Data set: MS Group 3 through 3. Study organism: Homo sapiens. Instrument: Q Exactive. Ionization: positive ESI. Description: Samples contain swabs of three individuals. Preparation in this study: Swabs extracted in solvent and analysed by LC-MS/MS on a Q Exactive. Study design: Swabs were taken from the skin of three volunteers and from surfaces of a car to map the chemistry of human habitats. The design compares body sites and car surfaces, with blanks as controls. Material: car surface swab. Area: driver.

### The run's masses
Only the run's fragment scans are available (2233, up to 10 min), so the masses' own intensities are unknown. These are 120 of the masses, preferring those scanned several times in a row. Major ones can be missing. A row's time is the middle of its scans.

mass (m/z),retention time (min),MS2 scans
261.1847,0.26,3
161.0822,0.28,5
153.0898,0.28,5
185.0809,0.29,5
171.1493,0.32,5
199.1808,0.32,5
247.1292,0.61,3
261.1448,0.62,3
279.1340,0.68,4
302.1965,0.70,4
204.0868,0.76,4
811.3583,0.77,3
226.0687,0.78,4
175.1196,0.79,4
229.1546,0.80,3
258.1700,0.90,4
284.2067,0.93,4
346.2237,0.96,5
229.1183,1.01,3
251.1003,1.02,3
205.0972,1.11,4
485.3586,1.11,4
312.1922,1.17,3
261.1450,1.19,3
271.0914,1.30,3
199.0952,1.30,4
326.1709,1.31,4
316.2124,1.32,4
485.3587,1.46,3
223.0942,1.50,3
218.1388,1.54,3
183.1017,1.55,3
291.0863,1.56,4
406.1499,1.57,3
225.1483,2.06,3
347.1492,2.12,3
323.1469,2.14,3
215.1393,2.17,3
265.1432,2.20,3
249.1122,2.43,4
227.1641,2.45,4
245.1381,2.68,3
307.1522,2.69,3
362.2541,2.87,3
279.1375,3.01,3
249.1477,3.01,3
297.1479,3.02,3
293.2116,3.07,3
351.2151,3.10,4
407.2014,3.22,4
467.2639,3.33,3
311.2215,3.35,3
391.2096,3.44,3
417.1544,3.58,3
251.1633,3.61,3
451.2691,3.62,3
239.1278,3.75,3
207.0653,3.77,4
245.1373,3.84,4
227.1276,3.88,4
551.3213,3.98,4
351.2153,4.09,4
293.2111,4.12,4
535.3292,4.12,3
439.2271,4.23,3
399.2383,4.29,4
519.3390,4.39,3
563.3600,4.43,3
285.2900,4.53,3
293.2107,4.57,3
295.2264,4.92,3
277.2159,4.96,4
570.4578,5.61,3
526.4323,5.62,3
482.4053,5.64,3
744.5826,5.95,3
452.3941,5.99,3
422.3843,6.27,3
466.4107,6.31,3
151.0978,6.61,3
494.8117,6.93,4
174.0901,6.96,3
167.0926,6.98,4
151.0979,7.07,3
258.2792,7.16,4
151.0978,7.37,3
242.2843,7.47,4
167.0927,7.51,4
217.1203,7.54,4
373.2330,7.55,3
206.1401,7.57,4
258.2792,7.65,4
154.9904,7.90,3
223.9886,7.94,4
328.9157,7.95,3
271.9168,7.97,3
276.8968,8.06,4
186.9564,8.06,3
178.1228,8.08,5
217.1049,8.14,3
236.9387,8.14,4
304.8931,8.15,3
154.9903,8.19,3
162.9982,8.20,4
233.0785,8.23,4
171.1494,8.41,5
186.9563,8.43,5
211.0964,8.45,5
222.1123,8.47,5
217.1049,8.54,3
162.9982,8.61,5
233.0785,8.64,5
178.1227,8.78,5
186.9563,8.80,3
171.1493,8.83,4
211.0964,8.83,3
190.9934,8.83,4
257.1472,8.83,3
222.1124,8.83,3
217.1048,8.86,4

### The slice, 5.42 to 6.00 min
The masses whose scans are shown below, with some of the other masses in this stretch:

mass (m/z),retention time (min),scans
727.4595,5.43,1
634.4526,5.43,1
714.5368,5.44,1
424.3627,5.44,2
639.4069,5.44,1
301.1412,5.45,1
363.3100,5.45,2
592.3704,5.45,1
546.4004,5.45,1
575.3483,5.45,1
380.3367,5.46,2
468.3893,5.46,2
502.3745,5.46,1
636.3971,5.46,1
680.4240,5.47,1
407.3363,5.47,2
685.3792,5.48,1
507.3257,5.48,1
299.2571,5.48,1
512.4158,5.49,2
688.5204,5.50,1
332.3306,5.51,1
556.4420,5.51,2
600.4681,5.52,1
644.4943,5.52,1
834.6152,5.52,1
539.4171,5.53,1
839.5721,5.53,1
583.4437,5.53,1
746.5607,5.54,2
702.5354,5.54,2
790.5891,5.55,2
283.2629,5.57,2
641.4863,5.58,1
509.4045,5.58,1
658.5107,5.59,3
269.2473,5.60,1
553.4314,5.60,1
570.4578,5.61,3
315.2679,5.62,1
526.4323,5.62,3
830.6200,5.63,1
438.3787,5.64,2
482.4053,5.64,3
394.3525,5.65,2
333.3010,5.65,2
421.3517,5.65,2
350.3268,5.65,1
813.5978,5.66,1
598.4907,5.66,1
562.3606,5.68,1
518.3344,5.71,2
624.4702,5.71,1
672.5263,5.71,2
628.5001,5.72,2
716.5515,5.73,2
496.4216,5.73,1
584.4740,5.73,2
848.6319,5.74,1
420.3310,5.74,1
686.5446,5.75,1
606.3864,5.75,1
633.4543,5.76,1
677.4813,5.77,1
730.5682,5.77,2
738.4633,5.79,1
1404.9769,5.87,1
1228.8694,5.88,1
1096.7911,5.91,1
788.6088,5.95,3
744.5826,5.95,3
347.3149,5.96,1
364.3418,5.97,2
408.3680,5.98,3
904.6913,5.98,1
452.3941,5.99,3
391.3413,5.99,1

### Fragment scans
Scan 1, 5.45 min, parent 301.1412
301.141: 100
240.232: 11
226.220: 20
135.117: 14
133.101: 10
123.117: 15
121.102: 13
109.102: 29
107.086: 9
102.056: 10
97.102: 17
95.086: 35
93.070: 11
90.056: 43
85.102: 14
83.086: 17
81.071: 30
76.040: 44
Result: Best ion formula, uncertain: C13H21N2O6+. This spectrum alone may not be enough to confirm it.
Assigned peaks:
- m/z 76.040 C2H6NO2+
- m/z 81.071 C6H9+
- m/z 83.086 C6H11+
- m/z 85.102 C6H13+
- m/z 90.056 C3H8NO2+
- m/z 93.070 C7H9+
- m/z 95.086 C7H11+
- m/z 97.102 C7H13+
- m/z 107.086 C8H11+
- m/z 109.102 C8H13+
- m/z 121.102 C9H13+
- m/z 123.117 C9H15+
- m/z 133.101 C10H13+
- m/z 135.117 C10H15+
- m/z 301.141 C13H21N2O6+ precursor

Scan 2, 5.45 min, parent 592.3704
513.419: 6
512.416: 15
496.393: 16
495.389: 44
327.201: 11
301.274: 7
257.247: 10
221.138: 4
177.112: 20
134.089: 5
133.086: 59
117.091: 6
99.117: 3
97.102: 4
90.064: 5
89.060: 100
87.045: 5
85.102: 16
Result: [M+NH4]+ of C26H54O11S; a weak lead is CCCCCCCCCCCCOCCOCCOCCOCCOCCOCCOCCOS(=O)(=O)O or something close to it. Likely class: Organic sulfuric acids and derivatives.
Assigned peaks:
- m/z 85.102 C6H13+
- m/z 87.045 C4H7O2+
- m/z 89.060 C4H9O2+
- m/z 117.091 C6H13O2+
- m/z 133.086 C6H13O3+
- m/z 177.112 C8H17O4+
- m/z 221.138 C10H21O5+
- m/z 257.247 C16H33O2+
- m/z 301.274 C18H37O3+
- m/z 327.201 C14H31O8+
- m/z 495.389 C26H55O8+

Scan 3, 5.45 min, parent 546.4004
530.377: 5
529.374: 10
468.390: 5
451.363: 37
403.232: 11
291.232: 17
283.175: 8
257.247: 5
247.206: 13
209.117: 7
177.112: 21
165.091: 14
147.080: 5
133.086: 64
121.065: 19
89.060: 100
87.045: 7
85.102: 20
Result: [M+NH4]+ of C29H52O8; a weak lead is CCCCCCCCCc1ccc(OCCOCCOCCOCCOCCOCCOCCO)cc1 or something close to it.
Assigned peaks:
- m/z 85.102 C6H13+
- m/z 87.045 C4H7O2+
- m/z 121.065 C8H9O+
- m/z 147.080 C10H11O+
- m/z 165.091 C10H13O2+
- m/z 209.117 C12H17O3+
- m/z 247.206 C17H27O+
- m/z 257.247 C16H33O2+
- m/z 283.175 C12H27O7+
- m/z 291.232 C19H31O2+
- m/z 403.232 C20H35O8+
- m/z 451.363 C24H51O7+
- m/z 529.374 C29H53O8+
Candidates for C29H52O8 [M+NH4]+, with the chance of each:
- CCCCCCCCCc1ccc(OCCOCCOCCOCCOCCOCCOCCO)cc1: 0.22
- CCCCCCC(C)(C)c1ccc(OCCOCCOCCOCCOCCOCCOCCO)cc1: 0.18
- other: 0.60

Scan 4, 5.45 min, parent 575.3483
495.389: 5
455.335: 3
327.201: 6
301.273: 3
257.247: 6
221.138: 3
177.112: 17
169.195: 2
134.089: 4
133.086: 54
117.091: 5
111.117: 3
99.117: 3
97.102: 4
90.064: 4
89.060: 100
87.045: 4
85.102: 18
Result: [M+H]+ of C26H54O11S; a weak lead is CCCCCCCCCCCCOCCOCCOCCOCCOCCOCCOCCOS(=O)(=O)O or something close to it.
Assigned peaks:
- m/z 85.102 C6H13+
- m/z 87.045 C4H7O2+
- m/z 89.060 C4H9O2+
- m/z 97.102 C7H13+
- m/z 117.091 C6H13O2+
- m/z 133.086 C6H13O3+
- m/z 177.112 C8H17O4+
- m/z 257.247 C16H33O2+
- m/z 327.201 C14H31O8+
- m/z 495.389 C26H55O8+

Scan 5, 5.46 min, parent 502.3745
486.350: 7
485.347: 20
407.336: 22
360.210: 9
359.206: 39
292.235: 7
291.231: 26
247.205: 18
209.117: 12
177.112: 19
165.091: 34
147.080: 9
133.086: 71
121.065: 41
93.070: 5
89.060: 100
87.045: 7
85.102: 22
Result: C27H52NO7+; most likely C27H48O7 as [M+NH4]+. No structure assigned. Likely class: Benzene and substituted derivatives.
Assigned peaks:
- m/z 85.102 C6H13+
- m/z 87.045 C4H7O2+
- m/z 93.070 C7H9+
- m/z 121.065 C8H9O+
- m/z 147.080 C10H11O+
- m/z 165.091 C10H13O2+
- m/z 209.117 C12H17O3+
- m/z 247.205 C17H27O+
- m/z 359.206 C18H31O7+
- m/z 407.336 C22H47O6+
- m/z 485.347 C27H49O7+
Candidates for C27H48O7 [M+NH4]+, with the chance of each:
- CCCCCCC(C)(C)c1ccc(OCCOCCOCCOCCOCCOCCO)cc1: 0.21
- CCCCCCCCCc1ccc(OCCOCCOCCOCCOCCOCCO)cc1: 0.14
- other: 0.65

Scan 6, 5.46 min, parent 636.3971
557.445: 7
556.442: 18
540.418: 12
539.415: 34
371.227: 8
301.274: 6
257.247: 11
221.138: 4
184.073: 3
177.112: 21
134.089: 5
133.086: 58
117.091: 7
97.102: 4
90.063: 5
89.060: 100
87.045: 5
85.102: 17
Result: [M+NH4]+ of C28H58O12S; probably CCCCCCCCCCCCOCCOCCOCCOCCOCCOCCOCCOCCOS(=O)(=O)O or a near isomer. Likely class: Organic sulfuric acids and derivatives.
Assigned peaks:
- m/z 85.102 C6H13+
- m/z 87.045 C4H7O2+
- m/z 89.060 C4H9O2+
- m/z 97.102 C7H13+
- m/z 117.091 C6H13O2+
- m/z 133.086 C6H13O3+
- m/z 177.112 C8H17O4+
- m/z 221.138 C10H21O5+
- m/z 257.247 C16H33O2+
- m/z 301.274 C18H37O3+
- m/z 371.227 C16H35O9+
- m/z 539.415 C28H59O9+

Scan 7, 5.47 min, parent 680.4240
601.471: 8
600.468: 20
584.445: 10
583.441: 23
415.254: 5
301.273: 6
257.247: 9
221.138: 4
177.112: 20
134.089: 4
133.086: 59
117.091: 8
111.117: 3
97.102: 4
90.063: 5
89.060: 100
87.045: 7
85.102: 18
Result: [M+NH4]+ of C30H62O13S; a weak lead is CCCCCCCCCCCCOCCOCCOCCOCCOCCOCCOCCOCCOCCOS(=O)(=O)O or something close to it.
Assigned peaks:
- m/z 85.102 C6H13+
- m/z 87.045 C4H7O2+
- m/z 89.060 C4H9O2+
- m/z 97.102 C7H13+
- m/z 117.091 C6H13O2+
- m/z 133.086 C6H13O3+
- m/z 177.112 C8H17O4+
- m/z 221.138 C10H21O5+
- m/z 257.247 C16H33O2+
- m/z 301.273 C18H37O3+
- m/z 415.254 C18H39O10+
- m/z 583.441 C30H63O10+

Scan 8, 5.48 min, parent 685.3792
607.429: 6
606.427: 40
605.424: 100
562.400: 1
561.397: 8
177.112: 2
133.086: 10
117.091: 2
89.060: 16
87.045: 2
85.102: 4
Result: Appears at about the same time as scan 7, and the two masses fit one molecule, C30H62O13S, as [M+NH4]+ there and [M+Na]+ here. The ion is then C30H62NaO13S+.
Assigned peaks:
- m/z 89.060 C4H9O2+
- m/z 133.086 C6H13O3+
- m/z 561.397 C28H58NaO9+
- m/z 605.424 C30H62NaO10+
Candidates for C30H62O13S [M+Na]+, with the chance of each:
- CCCCCCCCCCCCOCCOCCOCCOCCOCCOCCOCCOCCOCCOS(=O)(=O)O: 0.48
- other: 0.52

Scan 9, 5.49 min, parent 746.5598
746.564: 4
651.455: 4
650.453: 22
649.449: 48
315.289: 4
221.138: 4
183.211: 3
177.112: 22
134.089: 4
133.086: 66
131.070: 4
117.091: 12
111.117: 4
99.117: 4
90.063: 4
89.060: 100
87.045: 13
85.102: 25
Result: [M+NH4]+ of C37H76O13; a weak lead is CCCCCCCCCCCCCOCCOCCOCCOCCOCCOCCOCCOCCOCCOCCOCCOCCO or something close to it.
Assigned peaks:
- m/z 85.102 C6H13+
- m/z 87.045 C4H7O2+
- m/z 89.060 C4H9O2+
- m/z 117.091 C6H13O2+
- m/z 131.070 C6H11O3+
- m/z 133.086 C6H13O3+
- m/z 177.112 C8H17O4+
- m/z 221.138 C10H21O5+
- m/z 746.564 C37H80NO13+ precursor
Candidates for C37H76O13 [M+NH4]+, with the chance of each:
- CCCCCCCCCCCCCOCCOCCOCCOCCOCCOCCOCCOCCOCCOCCOCCOCCO: 0.37
- CC(C)CCCCCCCCCCOCCOCCOCCOCCOCCOCCOCCOCCOCCOCCOCCOCCO: 0.04
- other: 0.59

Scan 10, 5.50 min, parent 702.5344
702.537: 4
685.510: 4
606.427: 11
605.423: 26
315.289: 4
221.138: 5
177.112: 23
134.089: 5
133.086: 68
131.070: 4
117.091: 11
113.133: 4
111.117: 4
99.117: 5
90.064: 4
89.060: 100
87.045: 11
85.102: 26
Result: [M+NH4]+ of C35H72O12; a weak lead is CCCCCCCCCCCCCOCCOCCOCCOCCOCCOCCOCCOCCOCCOCCOCCO or something close to it.
Assigned peaks:
- m/z 85.102 C6H13+
- m/z 87.045 C4H7O2+
- m/z 89.060 C4H9O2+
- m/z 99.117 C7H15+
- m/z 111.117 C8H15+
- m/z 117.091 C6H13O2+
- m/z 133.086 C6H13O3+
- m/z 177.112 C8H17O4+
- m/z 221.138 C10H21O5+
- m/z 685.510 C35H73O12+
- m/z 702.537 C35H76NO12+ precursor
Candidates for C35H72O12 [M+NH4]+, with the chance of each:
- CCCCCCCCCCCCCOCCOCCOCCOCCOCCOCCOCCOCCOCCOCCOCCO: 0.32
- CC(C)CCCCCCCCCCOCCOCCOCCOCCOCCOCCOCCOCCOCCOCCOCCO: 0.04
- other: 0.64

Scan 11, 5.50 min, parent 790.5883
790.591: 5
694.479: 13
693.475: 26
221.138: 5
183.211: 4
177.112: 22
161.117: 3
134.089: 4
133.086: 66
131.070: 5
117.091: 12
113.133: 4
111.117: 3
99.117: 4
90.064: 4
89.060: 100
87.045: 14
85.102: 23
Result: [M+NH4]+ of C39H80O14; a weak lead is CCCCCCCCCCCCCOCCOCCOCCOCCOCCOCCOCCOCCOCCOCCOCCOCCOCCO or something close to it. Likely class: Organooxygen compounds.
Assigned peaks:
- m/z 85.102 C6H13+
- m/z 87.045 C4H7O2+
- m/z 89.060 C4H9O2+
- m/z 99.117 C7H15+
- m/z 117.091 C6H13O2+
- m/z 131.070 C6H11O3+
- m/z 133.086 C6H13O3+
- m/z 177.112 C8H17O4+
- m/z 221.138 C10H21O5+
- m/z 790.591 C39H84NO14+ precursor
Candidates for C39H80O14 [M+NH4]+, with the chance of each:
- CCCCCCCCCCCCCOCCOCCOCCOCCOCCOCCOCCOCCOCCOCCOCCOCCOCCO: 0.34
- CC(C)CCCCCCCCCCOCCOCCOCCOCCOCCOCCOCCOCCOCCOCCOCCOCCOCCO: 0.05
- other: 0.61

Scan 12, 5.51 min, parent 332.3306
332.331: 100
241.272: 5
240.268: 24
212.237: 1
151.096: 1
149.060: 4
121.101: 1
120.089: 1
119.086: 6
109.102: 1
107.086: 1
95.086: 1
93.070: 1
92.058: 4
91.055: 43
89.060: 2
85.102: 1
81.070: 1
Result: The ion is C23H42N+.
Assigned peaks:
- m/z 91.055 C7H7+
- m/z 119.086 C9H11+
- m/z 240.268 C16H34N+
- m/z 332.331 C23H42N+ precursor

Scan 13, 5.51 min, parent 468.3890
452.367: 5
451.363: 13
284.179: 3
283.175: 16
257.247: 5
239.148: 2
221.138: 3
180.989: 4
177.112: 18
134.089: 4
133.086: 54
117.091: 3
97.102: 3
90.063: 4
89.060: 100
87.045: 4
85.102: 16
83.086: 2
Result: C24H54NO7+; most likely C24H50O7 as [M+NH4]+. No structure assigned.
Assigned peaks:
- m/z 85.102 C6H13+
- m/z 257.247 C16H33O2+
- m/z 283.175 C12H27O7+
- m/z 451.363 C24H51O7+
Candidates for C24H50O7 [M+NH4]+, with the chance of each:
- Hexaethylene glycol monododecyl ether, CCCCCCCCCCCCOCCOCCOCCOCCOCCOCCO: 0.38
- CCCCCCCCCCC(C)OCCOCCOCCOCCOCCOCCO (in silico): 0.05
- other: 0.57

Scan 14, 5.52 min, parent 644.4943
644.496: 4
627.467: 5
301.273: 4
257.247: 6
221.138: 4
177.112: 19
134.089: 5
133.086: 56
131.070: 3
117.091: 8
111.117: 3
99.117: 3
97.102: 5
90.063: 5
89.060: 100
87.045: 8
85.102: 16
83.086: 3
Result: [M+NH4]+ of C32H66O11; a weak lead is CCCCCCCCCCCCOCCOCCOCCOCCOCCOCCOCCOCCOCCOCCO or something close to it.
Assigned peaks:
- m/z 85.102 C6H13+
- m/z 87.045 C4H7O2+
- m/z 89.060 C4H9O2+
- m/z 97.102 C7H13+
- m/z 117.091 C6H13O2+
- m/z 133.086 C6H13O3+
- m/z 177.112 C8H17O4+
- m/z 221.138 C10H21O5+
- m/z 257.247 C16H33O2+
- m/z 301.273 C18H37O3+
- m/z 627.467 C32H67O11+
- m/z 644.496 C32H70NO11+ precursor

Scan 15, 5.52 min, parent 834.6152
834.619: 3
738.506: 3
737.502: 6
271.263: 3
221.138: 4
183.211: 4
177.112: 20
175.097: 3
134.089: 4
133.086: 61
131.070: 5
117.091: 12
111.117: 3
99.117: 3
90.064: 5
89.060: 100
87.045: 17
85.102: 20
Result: [M+NH4]+ of C41H84O15; a weak lead is CCCCCCCCCCCCCOCCOCCOCCOCCOCCOCCOCCOCCOCCOCCOCCOCCOCCOCCO or something close to it.
Assigned peaks:
- m/z 85.102 C6H13+
- m/z 87.045 C4H7O2+
- m/z 89.060 C4H9O2+
- m/z 117.091 C6H13O2+
- m/z 131.070 C6H11O3+
- m/z 133.086 C6H13O3+
- m/z 177.112 C8H17O4+
- m/z 183.211 C13H27+
- m/z 221.138 C10H21O5+
- m/z 834.619 C41H88NO15+ precursor
Candidates for C41H84O15 [M+NH4]+, with the chance of each:
- CCCCCCCCCCCCCOCCOCCOCCOCCOCCOCCOCCOCCOCCOCCOCCOCCOCCOCCO: 0.37
- CC(C)CCCCCCCCCCOCCOCCOCCOCCOCCOCCOCCOCCOCCOCCOCCOCCOCCOCCO: 0.05
- other: 0.58

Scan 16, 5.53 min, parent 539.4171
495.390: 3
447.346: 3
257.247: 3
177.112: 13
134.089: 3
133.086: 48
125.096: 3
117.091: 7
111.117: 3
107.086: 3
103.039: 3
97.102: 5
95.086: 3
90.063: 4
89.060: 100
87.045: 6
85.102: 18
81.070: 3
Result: The ion is C28H59O9+.
Assigned peaks:
- m/z 85.102 C6H13+
- m/z 87.045 C4H7O2+
- m/z 89.060 C4H9O2+
- m/z 97.102 C7H13+
- m/z 117.091 C6H13O2+
- m/z 133.086 C6H13O3+
- m/z 177.112 C8H17O4+

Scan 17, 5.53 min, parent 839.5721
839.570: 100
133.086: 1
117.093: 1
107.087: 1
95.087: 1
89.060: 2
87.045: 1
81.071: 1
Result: Elutes with scan 15, and the two masses fit one molecule, C41H84O15, as [M+NH4]+ there and [M+Na]+ here. The ion is then C41H84NaO15+.
Assigned peaks:
- m/z 87.045 C4H7O2+
- m/z 89.060 C4H9O2+
- m/z 133.086 C6H13O3+
- m/z 839.570 C41H84NaO15+ precursor

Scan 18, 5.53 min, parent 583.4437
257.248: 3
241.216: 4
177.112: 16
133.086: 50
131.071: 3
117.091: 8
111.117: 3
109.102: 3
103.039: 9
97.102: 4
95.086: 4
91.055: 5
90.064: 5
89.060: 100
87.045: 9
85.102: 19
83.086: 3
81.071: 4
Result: [M+H]+ of C30H62O10; probably Polidocanol, CCCCCCCCCCCCOCCOCCOCCOCCOCCOCCOCCOCCOCCO or a near isomer. Likely class: Organooxygen compounds.
Assigned peaks:
- m/z 85.102 C6H13+
- m/z 87.045 C4H7O2+
- m/z 89.060 C4H9O2+
- m/z 91.055 C7H7+
- m/z 95.086 C7H11+
- m/z 97.102 C7H13+
- m/z 103.039 C4H7O3+
- m/z 117.091 C6H13O2+
- m/z 133.086 C6H13O3+
- m/z 177.112 C8H17O4+

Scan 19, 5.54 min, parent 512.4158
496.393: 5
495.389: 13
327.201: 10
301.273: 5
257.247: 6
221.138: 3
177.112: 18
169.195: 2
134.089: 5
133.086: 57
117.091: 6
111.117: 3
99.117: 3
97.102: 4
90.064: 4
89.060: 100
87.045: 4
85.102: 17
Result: [M+NH4]+ of C26H54O8; probably Dodecylheptaglycol, CCCCCCCCCCCCOCCOCCOCCOCCOCCOCCOCCO or a near isomer.
Assigned peaks:
- m/z 85.102 C6H13+
- m/z 89.060 C4H9O2+
- m/z 117.091 C6H13O2+
- m/z 133.086 C6H13O3+
- m/z 177.112 C8H17O4+
- m/z 257.247 C16H33O2+
- m/z 327.201 C14H31O8+
- m/z 495.389 C26H55O8+

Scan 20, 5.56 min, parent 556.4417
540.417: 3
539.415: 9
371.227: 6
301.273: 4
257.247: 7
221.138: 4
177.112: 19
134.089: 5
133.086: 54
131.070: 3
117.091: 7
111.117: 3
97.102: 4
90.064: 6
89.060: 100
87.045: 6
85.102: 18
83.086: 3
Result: [M+NH4]+ of C28H58O9; a weak lead is Octaethylene glycol monododecyl ether, CCCCCCCCCCCCOCCOCCOCCOCCOCCOCCOCCOCCO or something close to it.
Assigned peaks:
- m/z 85.102 C6H13+
- m/z 87.045 C4H7O2+
- m/z 89.060 C4H9O2+
- m/z 97.102 C7H13+
- m/z 117.091 C6H13O2+
- m/z 133.086 C6H13O3+
- m/z 177.112 C8H17O4+
- m/z 257.247 C16H33O2+
- m/z 301.273 C18H37O3+
- m/z 371.227 C16H35O9+
- m/z 539.415 C28H59O9+

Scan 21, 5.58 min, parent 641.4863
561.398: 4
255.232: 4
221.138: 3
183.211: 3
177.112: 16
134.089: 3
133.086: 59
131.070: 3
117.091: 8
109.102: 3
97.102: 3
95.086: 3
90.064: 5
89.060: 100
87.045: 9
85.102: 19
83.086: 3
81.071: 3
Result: Best ion formula, uncertain: C33H69O11+. This scan alone may not settle the call.
Assigned peaks:
- m/z 85.102 C6H13+
- m/z 87.045 C4H7O2+
- m/z 89.060 C4H9O2+
- m/z 117.091 C6H13O2+
- m/z 133.086 C6H13O3+
- m/z 177.112 C8H17O4+
- m/z 255.232 C16H31O2+
- m/z 561.398 C30H57O9+
Candidates for C33H68O11 [M+H]+, with the chance of each:
- C13-Alcohol-10-ethoxylate, CCCCCCCCCCCCCOCCOCCOCCOCCOCCOCCOCCOCCOCCOCCO: 0.10
- other: 0.90

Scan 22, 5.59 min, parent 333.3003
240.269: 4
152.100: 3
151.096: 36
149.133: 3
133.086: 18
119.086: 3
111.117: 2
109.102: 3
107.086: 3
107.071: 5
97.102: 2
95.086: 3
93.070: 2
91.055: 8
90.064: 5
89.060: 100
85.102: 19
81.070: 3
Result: [M+H]+ of C19H40O4; a weak lead is 2-[2-(2-tridecoxyethoxy)ethoxy]ethanol, CCCCCCCCCCCCCOCCOCCOCCO or something close to it.
Assigned peaks:
- m/z 85.102 C6H13+
- m/z 91.055 C7H7+
- m/z 107.071 C4H11O3+
- m/z 151.096 C6H15O4+

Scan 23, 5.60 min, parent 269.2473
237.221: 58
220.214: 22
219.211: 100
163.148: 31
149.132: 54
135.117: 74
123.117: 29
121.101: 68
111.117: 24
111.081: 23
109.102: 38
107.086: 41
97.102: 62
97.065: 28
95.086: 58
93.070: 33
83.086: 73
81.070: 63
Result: The ion is C17H33O2+. Likely class: Fatty Acyls.
Assigned peaks:
- m/z 81.070 C6H9+
- m/z 83.086 C6H11+
- m/z 93.070 C7H9+
- m/z 95.086 C7H11+
- m/z 97.065 C6H9O+
- m/z 97.102 C7H13+
- m/z 107.086 C8H11+
- m/z 109.102 C8H13+
- m/z 111.081 C7H11O+
- m/z 111.117 C8H15+
- m/z 121.101 C9H13+
- m/z 123.117 C9H15+
- m/z 135.117 C10H15+
- m/z 219.211 C16H27+
- m/z 237.221 C16H29O+
Candidates for C17H34O3 [M+H-H2O]+, with the chance of each:
- methyl 7-hydroxyhexadecanoate, CCCCCCCCCC(O)CCCCCC(=O)OC: 0.07
- methyl 10-hydroxyhexadecanoate, CCCCCCC(O)CCCCCCCCC(=O)OC: 0.07
- methyl 8-hydroxyhexadecanoate, CCCCCCCCC(O)CCCCCCC(=O)OC: 0.06
- methyl 6-hydroxyhexadecanoate, CCCCCCCCCCC(O)CCCCC(=O)OC: 0.05
- methyl 9-hydroxyhexadecanoate, CCCCCCCC(O)CCCCCCCC(=O)OC: 0.03
- other: 0.72

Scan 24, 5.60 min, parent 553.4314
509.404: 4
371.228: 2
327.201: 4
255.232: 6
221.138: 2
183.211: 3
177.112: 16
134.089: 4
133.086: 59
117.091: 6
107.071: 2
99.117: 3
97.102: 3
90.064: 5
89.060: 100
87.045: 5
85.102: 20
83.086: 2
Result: C29H61O9+; most likely C29H60O9 as [M+H]+. No structure assigned.
Assigned peaks:
- m/z 85.102 C6H13+
- m/z 87.045 C4H7O2+
- m/z 89.060 C4H9O2+
- m/z 117.091 C6H13O2+
- m/z 133.086 C6H13O3+
- m/z 177.112 C8H17O4+
- m/z 255.232 C16H31O2+
- m/z 327.201 C14H31O8+
Candidates for C29H60O9 [M+H]+, with the chance of each:
- CCCCCCCCCCCCCOCCOCCOCCOCCOCCOCCOCCOCCO: 0.28
- other: 0.72

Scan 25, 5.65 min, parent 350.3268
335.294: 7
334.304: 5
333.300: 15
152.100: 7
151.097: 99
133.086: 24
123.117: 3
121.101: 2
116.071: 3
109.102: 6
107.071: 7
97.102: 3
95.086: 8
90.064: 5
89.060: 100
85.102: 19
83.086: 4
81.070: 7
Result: Comes out with scan 22, and the two masses fit one molecule, C19H40O4, as [M+H]+ there and [M+NH4]+ here. So this ion is probably C19H44NO4+.
Assigned peaks:
- m/z 81.070 C6H9+
- m/z 85.102 C6H13+
- m/z 95.086 C7H11+
- m/z 107.071 C4H11O3+
- m/z 109.102 C8H13+
- m/z 151.097 C6H15O4+
- m/z 333.300 C19H41O4+
Candidates for C19H40O4 [M+NH4]+, with the chance of each:
- 2-[2-(2-tridecoxyethoxy)ethoxy]ethanol, CCCCCCCCCCCCCOCCOCCOCCO: 0.50
- 2-[2-(2-tridecan-2-yloxyethoxy)ethoxy]ethanol, CCCCCCCCCCCC(C)OCCOCCOCCO: 0.09
- other: 0.41

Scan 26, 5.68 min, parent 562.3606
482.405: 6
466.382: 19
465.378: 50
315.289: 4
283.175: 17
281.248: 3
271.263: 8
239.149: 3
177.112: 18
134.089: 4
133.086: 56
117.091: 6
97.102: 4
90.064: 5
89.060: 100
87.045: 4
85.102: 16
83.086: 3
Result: C25H56NO10S+; most likely C25H52O10S as [M+NH4]+. No structure assigned.
Assigned peaks:
- m/z 85.102 C6H13+
- m/z 87.045 C4H7O2+
- m/z 89.060 C4H9O2+
- m/z 117.091 C6H13O2+
- m/z 133.086 C6H13O3+
- m/z 177.112 C8H17O4+
- m/z 271.263 C17H35O2+
- m/z 283.175 C12H27O7+
- m/z 465.378 C25H53O7+
Candidates for C25H52O10S [M+NH4]+, with the chance of each:
- CCCCCCCCCCCCCOCCOCCOCCOCCOCCOCCOS(=O)(=O)O: 0.47
- other: 0.53

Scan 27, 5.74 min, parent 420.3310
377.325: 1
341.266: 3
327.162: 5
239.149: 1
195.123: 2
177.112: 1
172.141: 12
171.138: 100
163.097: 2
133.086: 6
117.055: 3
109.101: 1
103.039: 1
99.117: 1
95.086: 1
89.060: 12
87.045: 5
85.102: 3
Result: The ion is C22H46NO6+.
Assigned peaks:
- m/z 87.045 C4H7O2+
- m/z 171.138 C10H19O2+
Candidates for C22H42O6 [M+NH4]+, with the chance of each:
- Span 40, CCCCCCCCCCCCCCCC(=O)OCC(O)C1OCC(O)C1O: 0.06
- Triethylene glycol bis(2-ethylhexanoate), CCCCC(CC)C(=O)OCCOCCOCCOC(=O)C(CC)CCCC: 0.04
- other: 0.90

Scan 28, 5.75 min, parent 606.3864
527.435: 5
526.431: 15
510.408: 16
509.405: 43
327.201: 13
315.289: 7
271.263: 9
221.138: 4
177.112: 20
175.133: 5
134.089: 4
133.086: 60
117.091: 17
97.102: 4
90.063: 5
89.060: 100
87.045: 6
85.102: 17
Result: C27H60NO11S+; most likely C27H56O11S as [M+NH4]+. No structure assigned.
Assigned peaks:
- m/z 85.102 C6H13+
- m/z 87.045 C4H7O2+
- m/z 89.060 C4H9O2+
- m/z 97.102 C7H13+
- m/z 117.091 C6H13O2+
- m/z 133.086 C6H13O3+
- m/z 175.133 C9H19O3+
- m/z 177.112 C8H17O4+
- m/z 271.263 C17H35O2+
- m/z 315.289 C19H39O3+
- m/z 327.201 C14H31O8+
- m/z 509.405 C27H57O8+
Candidates for C27H56O11S [M+NH4]+, with the chance of each:
- CCCCCCCCCCCCCOCCOCCOCCOCCOCCOCCOCCOS(=O)(=O)O: 0.47
- other: 0.53

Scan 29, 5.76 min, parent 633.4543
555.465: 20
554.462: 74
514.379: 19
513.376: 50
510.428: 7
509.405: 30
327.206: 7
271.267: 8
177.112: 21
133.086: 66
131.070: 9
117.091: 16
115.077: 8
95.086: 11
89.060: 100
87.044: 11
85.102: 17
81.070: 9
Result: C32H66NaO10+; most likely C32H66O10 as [M+Na]+. No structure assigned. Likely class: Organooxygen compounds. Another ion of the same compound would help confirm this.
Assigned peaks:
- m/z 81.070 C6H9+
- m/z 85.102 C6H13+
- m/z 87.044 C4H7O2+
- m/z 89.060 C4H9O2+
- m/z 95.086 C7H11+
- m/z 117.091 C6H13O2+
- m/z 131.070 C6H11O3+
- m/z 133.086 C6H13O3+
- m/z 177.112 C8H17O4+
- m/z 509.405 C27H57O8+
- m/z 513.376 C27H54NaO7+

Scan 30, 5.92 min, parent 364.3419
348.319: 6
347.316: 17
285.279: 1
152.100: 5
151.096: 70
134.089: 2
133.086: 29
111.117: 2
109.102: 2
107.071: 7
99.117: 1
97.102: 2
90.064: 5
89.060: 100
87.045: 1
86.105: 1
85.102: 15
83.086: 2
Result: [M+NH4]+ of C20H42O4; a weak lead is 2-[2-(2-tetradecoxyethoxy)ethoxy]ethanol, CCCCCCCCCCCCCCOCCOCCOCCO or something close to it. Likely class: Organooxygen compounds.
Assigned peaks:
- m/z 85.102 C6H13+
- m/z 107.071 C4H11O3+
- m/z 151.096 C6H15O4+
- m/z 347.316 C20H43O4+

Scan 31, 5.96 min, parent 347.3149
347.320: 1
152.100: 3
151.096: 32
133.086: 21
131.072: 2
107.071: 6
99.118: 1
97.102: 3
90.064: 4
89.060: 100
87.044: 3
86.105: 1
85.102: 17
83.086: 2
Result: Appears at about the same time as scan 30, and the two masses fit one molecule, C20H42O4, as [M+NH4]+ there and [M+H]+ here. So this ion is probably C20H43O4+.
Assigned peaks:
- m/z 85.102 C6H13+
- m/z 107.071 C4H11O3+
- m/z 151.096 C6H15O4+
- m/z 347.320 C20H43O4+ precursor

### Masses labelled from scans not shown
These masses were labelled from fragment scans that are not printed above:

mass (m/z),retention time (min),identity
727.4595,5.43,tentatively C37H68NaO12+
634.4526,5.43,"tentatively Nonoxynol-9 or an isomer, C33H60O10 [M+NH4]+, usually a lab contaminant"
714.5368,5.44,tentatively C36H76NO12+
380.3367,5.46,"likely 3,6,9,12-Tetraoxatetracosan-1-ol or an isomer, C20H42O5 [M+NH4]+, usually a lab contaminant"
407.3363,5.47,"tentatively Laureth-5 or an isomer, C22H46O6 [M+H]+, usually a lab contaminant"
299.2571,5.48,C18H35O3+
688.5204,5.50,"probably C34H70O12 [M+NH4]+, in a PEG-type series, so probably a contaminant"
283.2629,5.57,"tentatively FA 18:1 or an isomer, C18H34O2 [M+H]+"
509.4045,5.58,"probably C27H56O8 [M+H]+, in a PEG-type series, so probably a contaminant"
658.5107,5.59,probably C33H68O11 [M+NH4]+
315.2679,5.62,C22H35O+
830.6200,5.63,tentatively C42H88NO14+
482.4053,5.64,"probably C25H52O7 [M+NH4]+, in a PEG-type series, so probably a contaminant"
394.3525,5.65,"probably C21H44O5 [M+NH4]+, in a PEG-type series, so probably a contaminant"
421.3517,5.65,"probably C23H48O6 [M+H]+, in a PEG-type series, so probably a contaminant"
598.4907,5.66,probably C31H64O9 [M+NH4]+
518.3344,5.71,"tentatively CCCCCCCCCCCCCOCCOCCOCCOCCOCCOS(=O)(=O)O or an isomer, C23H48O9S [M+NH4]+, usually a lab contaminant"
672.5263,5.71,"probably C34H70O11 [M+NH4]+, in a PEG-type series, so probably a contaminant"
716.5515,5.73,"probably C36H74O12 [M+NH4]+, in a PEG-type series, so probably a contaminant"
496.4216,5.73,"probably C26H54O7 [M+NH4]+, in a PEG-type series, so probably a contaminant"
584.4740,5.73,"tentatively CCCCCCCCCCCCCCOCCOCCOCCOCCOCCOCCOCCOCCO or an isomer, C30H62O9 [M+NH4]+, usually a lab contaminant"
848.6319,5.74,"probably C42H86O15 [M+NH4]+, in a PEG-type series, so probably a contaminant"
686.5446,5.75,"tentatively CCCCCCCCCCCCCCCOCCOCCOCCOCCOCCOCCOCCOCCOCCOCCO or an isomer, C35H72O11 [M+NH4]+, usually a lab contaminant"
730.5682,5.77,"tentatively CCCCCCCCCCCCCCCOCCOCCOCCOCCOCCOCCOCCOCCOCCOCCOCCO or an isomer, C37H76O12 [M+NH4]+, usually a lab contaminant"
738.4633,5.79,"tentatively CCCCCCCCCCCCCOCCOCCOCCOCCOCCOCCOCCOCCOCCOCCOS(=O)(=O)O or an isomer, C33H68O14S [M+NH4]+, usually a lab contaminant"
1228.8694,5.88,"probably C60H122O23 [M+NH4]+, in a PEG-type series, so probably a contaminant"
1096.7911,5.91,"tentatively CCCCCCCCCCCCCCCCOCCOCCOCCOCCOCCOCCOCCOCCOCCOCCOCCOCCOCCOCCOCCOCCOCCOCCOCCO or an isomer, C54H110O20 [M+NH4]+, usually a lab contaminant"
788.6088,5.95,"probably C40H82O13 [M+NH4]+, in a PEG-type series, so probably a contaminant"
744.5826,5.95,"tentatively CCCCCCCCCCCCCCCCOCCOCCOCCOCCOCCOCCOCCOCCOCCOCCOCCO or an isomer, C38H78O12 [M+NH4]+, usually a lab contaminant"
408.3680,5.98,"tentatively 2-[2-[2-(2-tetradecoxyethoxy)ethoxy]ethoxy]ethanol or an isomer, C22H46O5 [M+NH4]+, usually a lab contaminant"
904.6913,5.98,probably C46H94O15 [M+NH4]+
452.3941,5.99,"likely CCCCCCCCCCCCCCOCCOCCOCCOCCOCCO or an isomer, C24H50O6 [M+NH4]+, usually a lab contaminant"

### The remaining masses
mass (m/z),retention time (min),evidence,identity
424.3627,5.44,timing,"probably [M+NH4]+ of the molecule that gives 407.3363 (tentatively Laureth-5 or an isomer), usually a lab contaminant"
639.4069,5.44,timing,"probably [M+Na]+ of the molecule that gives 634.4526 (tentatively Nonoxynol-9 or an isomer), usually a lab contaminant"
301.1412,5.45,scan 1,tentatively C13H21N2O6+
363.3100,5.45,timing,"probably [M+H]+ of the molecule that gives 380.3367 (likely 3,6,9,12-Tetraoxatetracosan-1-ol or an isomer), usually a lab contaminant"
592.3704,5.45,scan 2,"tentatively CCCCCCCCCCCCOCCOCCOCCOCCOCCOCCOCCOS(=O)(=O)O or an isomer, C26H54O11S [M+NH4]+, usually a lab contaminant"
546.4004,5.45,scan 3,"tentatively CCCCCCCCCc1ccc(OCCOCCOCCOCCOCCOCCOCCO)cc1 or an isomer, C29H52O8 [M+NH4]+, usually a lab contaminant"
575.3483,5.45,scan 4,"tentatively CCCCCCCCCCCCOCCOCCOCCOCCOCCOCCOCCOS(=O)(=O)O or an isomer, C26H54O11S [M+H]+, usually a lab contaminant"
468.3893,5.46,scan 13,"probably C24H50O7 [M+NH4]+, in a PEG-type series, so probably a contaminant"
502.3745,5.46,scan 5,"probably C27H48O7 [M+NH4]+, in a PEG-type series, so probably a contaminant"
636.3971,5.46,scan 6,"likely CCCCCCCCCCCCOCCOCCOCCOCCOCCOCCOCCOCCOS(=O)(=O)O or an isomer, C28H58O12S [M+NH4]+, usually a lab contaminant"
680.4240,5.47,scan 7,"tentatively CCCCCCCCCCCCOCCOCCOCCOCCOCCOCCOCCOCCOCCOS(=O)(=O)O or an isomer, C30H62O13S [M+NH4]+, usually a lab contaminant"
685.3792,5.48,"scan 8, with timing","probably [M+Na]+ of the molecule that gives 680.4240 (C30H62O13S), usually a lab contaminant"
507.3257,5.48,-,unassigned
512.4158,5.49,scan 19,"likely Dodecylheptaglycol or an isomer, C26H54O8 [M+NH4]+, usually a lab contaminant"
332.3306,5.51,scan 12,C23H42N+
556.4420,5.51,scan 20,"tentatively Octaethylene glycol monododecyl ether or an isomer, C28H58O9 [M+NH4]+, usually a lab contaminant"
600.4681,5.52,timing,"probably [M+NH4]+ of the molecule that gives 583.4437 (likely Polidocanol or an isomer), usually a lab contaminant"
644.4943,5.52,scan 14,"tentatively CCCCCCCCCCCCOCCOCCOCCOCCOCCOCCOCCOCCOCCOCCO or an isomer, C32H66O11 [M+NH4]+, usually a lab contaminant"
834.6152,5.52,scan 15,"tentatively CCCCCCCCCCCCCOCCOCCOCCOCCOCCOCCOCCOCCOCCOCCOCCOCCOCCOCCO or an isomer, C41H84O15 [M+NH4]+, usually a lab contaminant"
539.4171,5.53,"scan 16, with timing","probably [M+H]+ of the molecule that gives 556.4420 (tentatively Octaethylene glycol monododecyl ether or an isomer), usually a lab contaminant"
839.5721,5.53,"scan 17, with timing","probably [M+Na]+ of the molecule that gives 834.6152 (C41H84O15), usually a lab contaminant"
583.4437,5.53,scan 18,"likely Polidocanol or an isomer, C30H62O10 [M+H]+, usually a lab contaminant"
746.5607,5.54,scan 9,"tentatively CCCCCCCCCCCCCOCCOCCOCCOCCOCCOCCOCCOCCOCCOCCOCCOCCO or an isomer, C37H76O13 [M+NH4]+, usually a lab contaminant"
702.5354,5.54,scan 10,"tentatively CCCCCCCCCCCCCOCCOCCOCCOCCOCCOCCOCCOCCOCCOCCOCCO or an isomer, C35H72O12 [M+NH4]+, usually a lab contaminant"
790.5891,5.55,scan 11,"tentatively CCCCCCCCCCCCCOCCOCCOCCOCCOCCOCCOCCOCCOCCOCCOCCOCCOCCO or an isomer, C39H80O14 [M+NH4]+, usually a lab contaminant"
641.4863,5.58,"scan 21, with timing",probably [M+H]+ of the molecule that gives 658.5107 (C33H68O11)
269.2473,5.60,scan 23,C17H33O2+
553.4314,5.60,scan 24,"probably C29H60O9 [M+H]+, in a PEG-type series, so probably a contaminant"
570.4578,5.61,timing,"probably [M+NH4]+ of the molecule that gives 553.4314 (C29H60O9), in a PEG-type series, so probably a contaminant"
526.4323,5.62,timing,"probably [M+NH4]+ of the molecule that gives 509.4045 (C27H56O8), in a PEG-type series, so probably a contaminant"
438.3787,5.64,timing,"probably [M+NH4]+ of the molecule that gives 421.3517 (C23H48O6), in a PEG-type series, so probably a contaminant"
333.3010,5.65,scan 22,"tentatively 2-[2-(2-tridecoxyethoxy)ethoxy]ethanol or an isomer, C19H40O4 [M+H]+, usually a lab contaminant"
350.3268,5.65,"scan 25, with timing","probably [M+NH4]+ of the molecule that gives 333.3010 (tentatively 2-[2-(2-tridecoxyethoxy)ethoxy]ethanol or an isomer), usually a lab contaminant"
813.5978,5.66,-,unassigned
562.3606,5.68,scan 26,"probably C25H52O10S [M+NH4]+, in a PEG-type series, so probably a contaminant"
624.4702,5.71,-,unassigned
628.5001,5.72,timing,probably [M+NH4]+ of the molecule that gives 633.4543 (C32H66O10)
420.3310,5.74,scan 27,C22H46NO6+
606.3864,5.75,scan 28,"probably C27H56O11S [M+NH4]+, in a PEG-type series, so probably a contaminant"
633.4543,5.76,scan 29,probably C32H66O10 [M+Na]+
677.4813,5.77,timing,"probably [M+Na]+ of the molecule that gives 672.5263 (C34H70O11), in a PEG-type series, so probably a contaminant"
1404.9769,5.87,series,"likely an ethoxylated polymer, one of a series with steps of C2H4O"
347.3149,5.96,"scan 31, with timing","probably [M+H]+ of the molecule that gives 364.3418 (tentatively 2-[2-(2-tetradecoxyethoxy)ethoxy]ethanol or an isomer), usually a lab contaminant"
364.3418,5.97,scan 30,"tentatively 2-[2-(2-tetradecoxyethoxy)ethoxy]ethanol or an isomer, C20H42O4 [M+NH4]+, usually a lab contaminant"
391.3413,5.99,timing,"probably [M+H]+ of the molecule that gives 408.3680 (C22H46O5), usually a lab contaminant"

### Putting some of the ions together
- At 5.43 min, 2 masses probably come from one molecule, tentatively Nonoxynol-9 or an isomer (C33H60O10), usually a lab contaminant: 634.4526 [M+NH4]+ and 639.4069 [M+Na]+.
- At 5.46 min, 2 masses probably come from one molecule, likely 3,6,9,12-Tetraoxatetracosan-1-ol or an isomer (C20H42O5), usually a lab contaminant: 380.3367 [M+NH4]+ and 363.3100 [M+H]+.
- At 5.47 min, 2 masses probably come from one molecule, tentatively CCCCCCCCCCCCOCCOCCOCCOCCOCCOCCOCCOCCOCCOS(=O)(=O)O or an isomer (C30H62O13S), usually a lab contaminant: 680.4240 [M+NH4]+ and 685.3792 [M+Na]+.
- At 5.47 min, 2 masses probably come from one molecule, tentatively Laureth-5 or an isomer (C22H46O6), usually a lab contaminant: 407.3363 [M+H]+ and 424.3627 [M+NH4]+.
- At 5.51 min, 2 masses probably come from one molecule, tentatively Octaethylene glycol monododecyl ether or an isomer (C28H58O9), usually a lab contaminant: 556.4420 [M+NH4]+ and 539.4171 [M+H]+.
- At 5.52 min, 2 masses probably come from one molecule, tentatively CCCCCCCCCCCCCOCCOCCOCCOCCOCCOCCOCCOCCOCCOCCOCCOCCOCCOCCO or an isomer (C41H84O15), usually a lab contaminant: 834.6152 [M+NH4]+ and 839.5721 [M+Na]+.
- At 5.53 min, 2 masses probably come from one molecule, likely Polidocanol or an isomer (C30H62O10), usually a lab contaminant: 583.4437 [M+H]+ and 600.4681 [M+NH4]+.
- At 5.58 min, 2 masses probably come from one molecule, C27H56O8, in a PEG-type series, so probably a contaminant: 509.4045 [M+H]+ and 526.4323 [M+NH4]+.
- At 5.59 min, 2 masses probably come from one molecule, C33H68O11: 658.5107 [M+NH4]+ and 641.4863 [M+H]+.
- At 5.60 min, 2 masses probably come from one molecule, C29H60O9, in a PEG-type series, so probably a contaminant: 553.4314 [M+H]+ and 570.4578 [M+NH4]+.
- At 5.65 min, 2 masses probably come from one molecule, tentatively 2-[2-(2-tridecoxyethoxy)ethoxy]ethanol or an isomer (C19H40O4), usually a lab contaminant: 333.3010 [M+H]+ and 350.3268 [M+NH4]+.
- At 5.65 min, 2 masses probably come from one molecule, C23H48O6, in a PEG-type series, so probably a contaminant: 421.3517 [M+H]+ and 438.3787 [M+NH4]+.
- At 5.71 min, 2 masses probably come from one molecule, C34H70O11, in a PEG-type series, so probably a contaminant: 672.5263 [M+NH4]+ and 677.4813 [M+Na]+.
- At 5.76 min, 2 masses probably come from one molecule, C32H66O10: 633.4543 [M+Na]+ and 628.5001 [M+NH4]+.
- At 5.97 min, 2 masses probably come from one molecule, tentatively 2-[2-(2-tetradecoxyethoxy)ethoxy]ethanol or an isomer (C20H42O4), usually a lab contaminant: 364.3418 [M+NH4]+ and 347.3149 [M+H]+.
- At 5.98 min, 2 masses probably come from one molecule, tentatively 2-[2-[2-(2-tetradecoxyethoxy)ethoxy]ethoxy]ethanol or an isomer (C22H46O5), usually a lab contaminant: 408.3680 [M+NH4]+ and 391.3413 [M+H]+.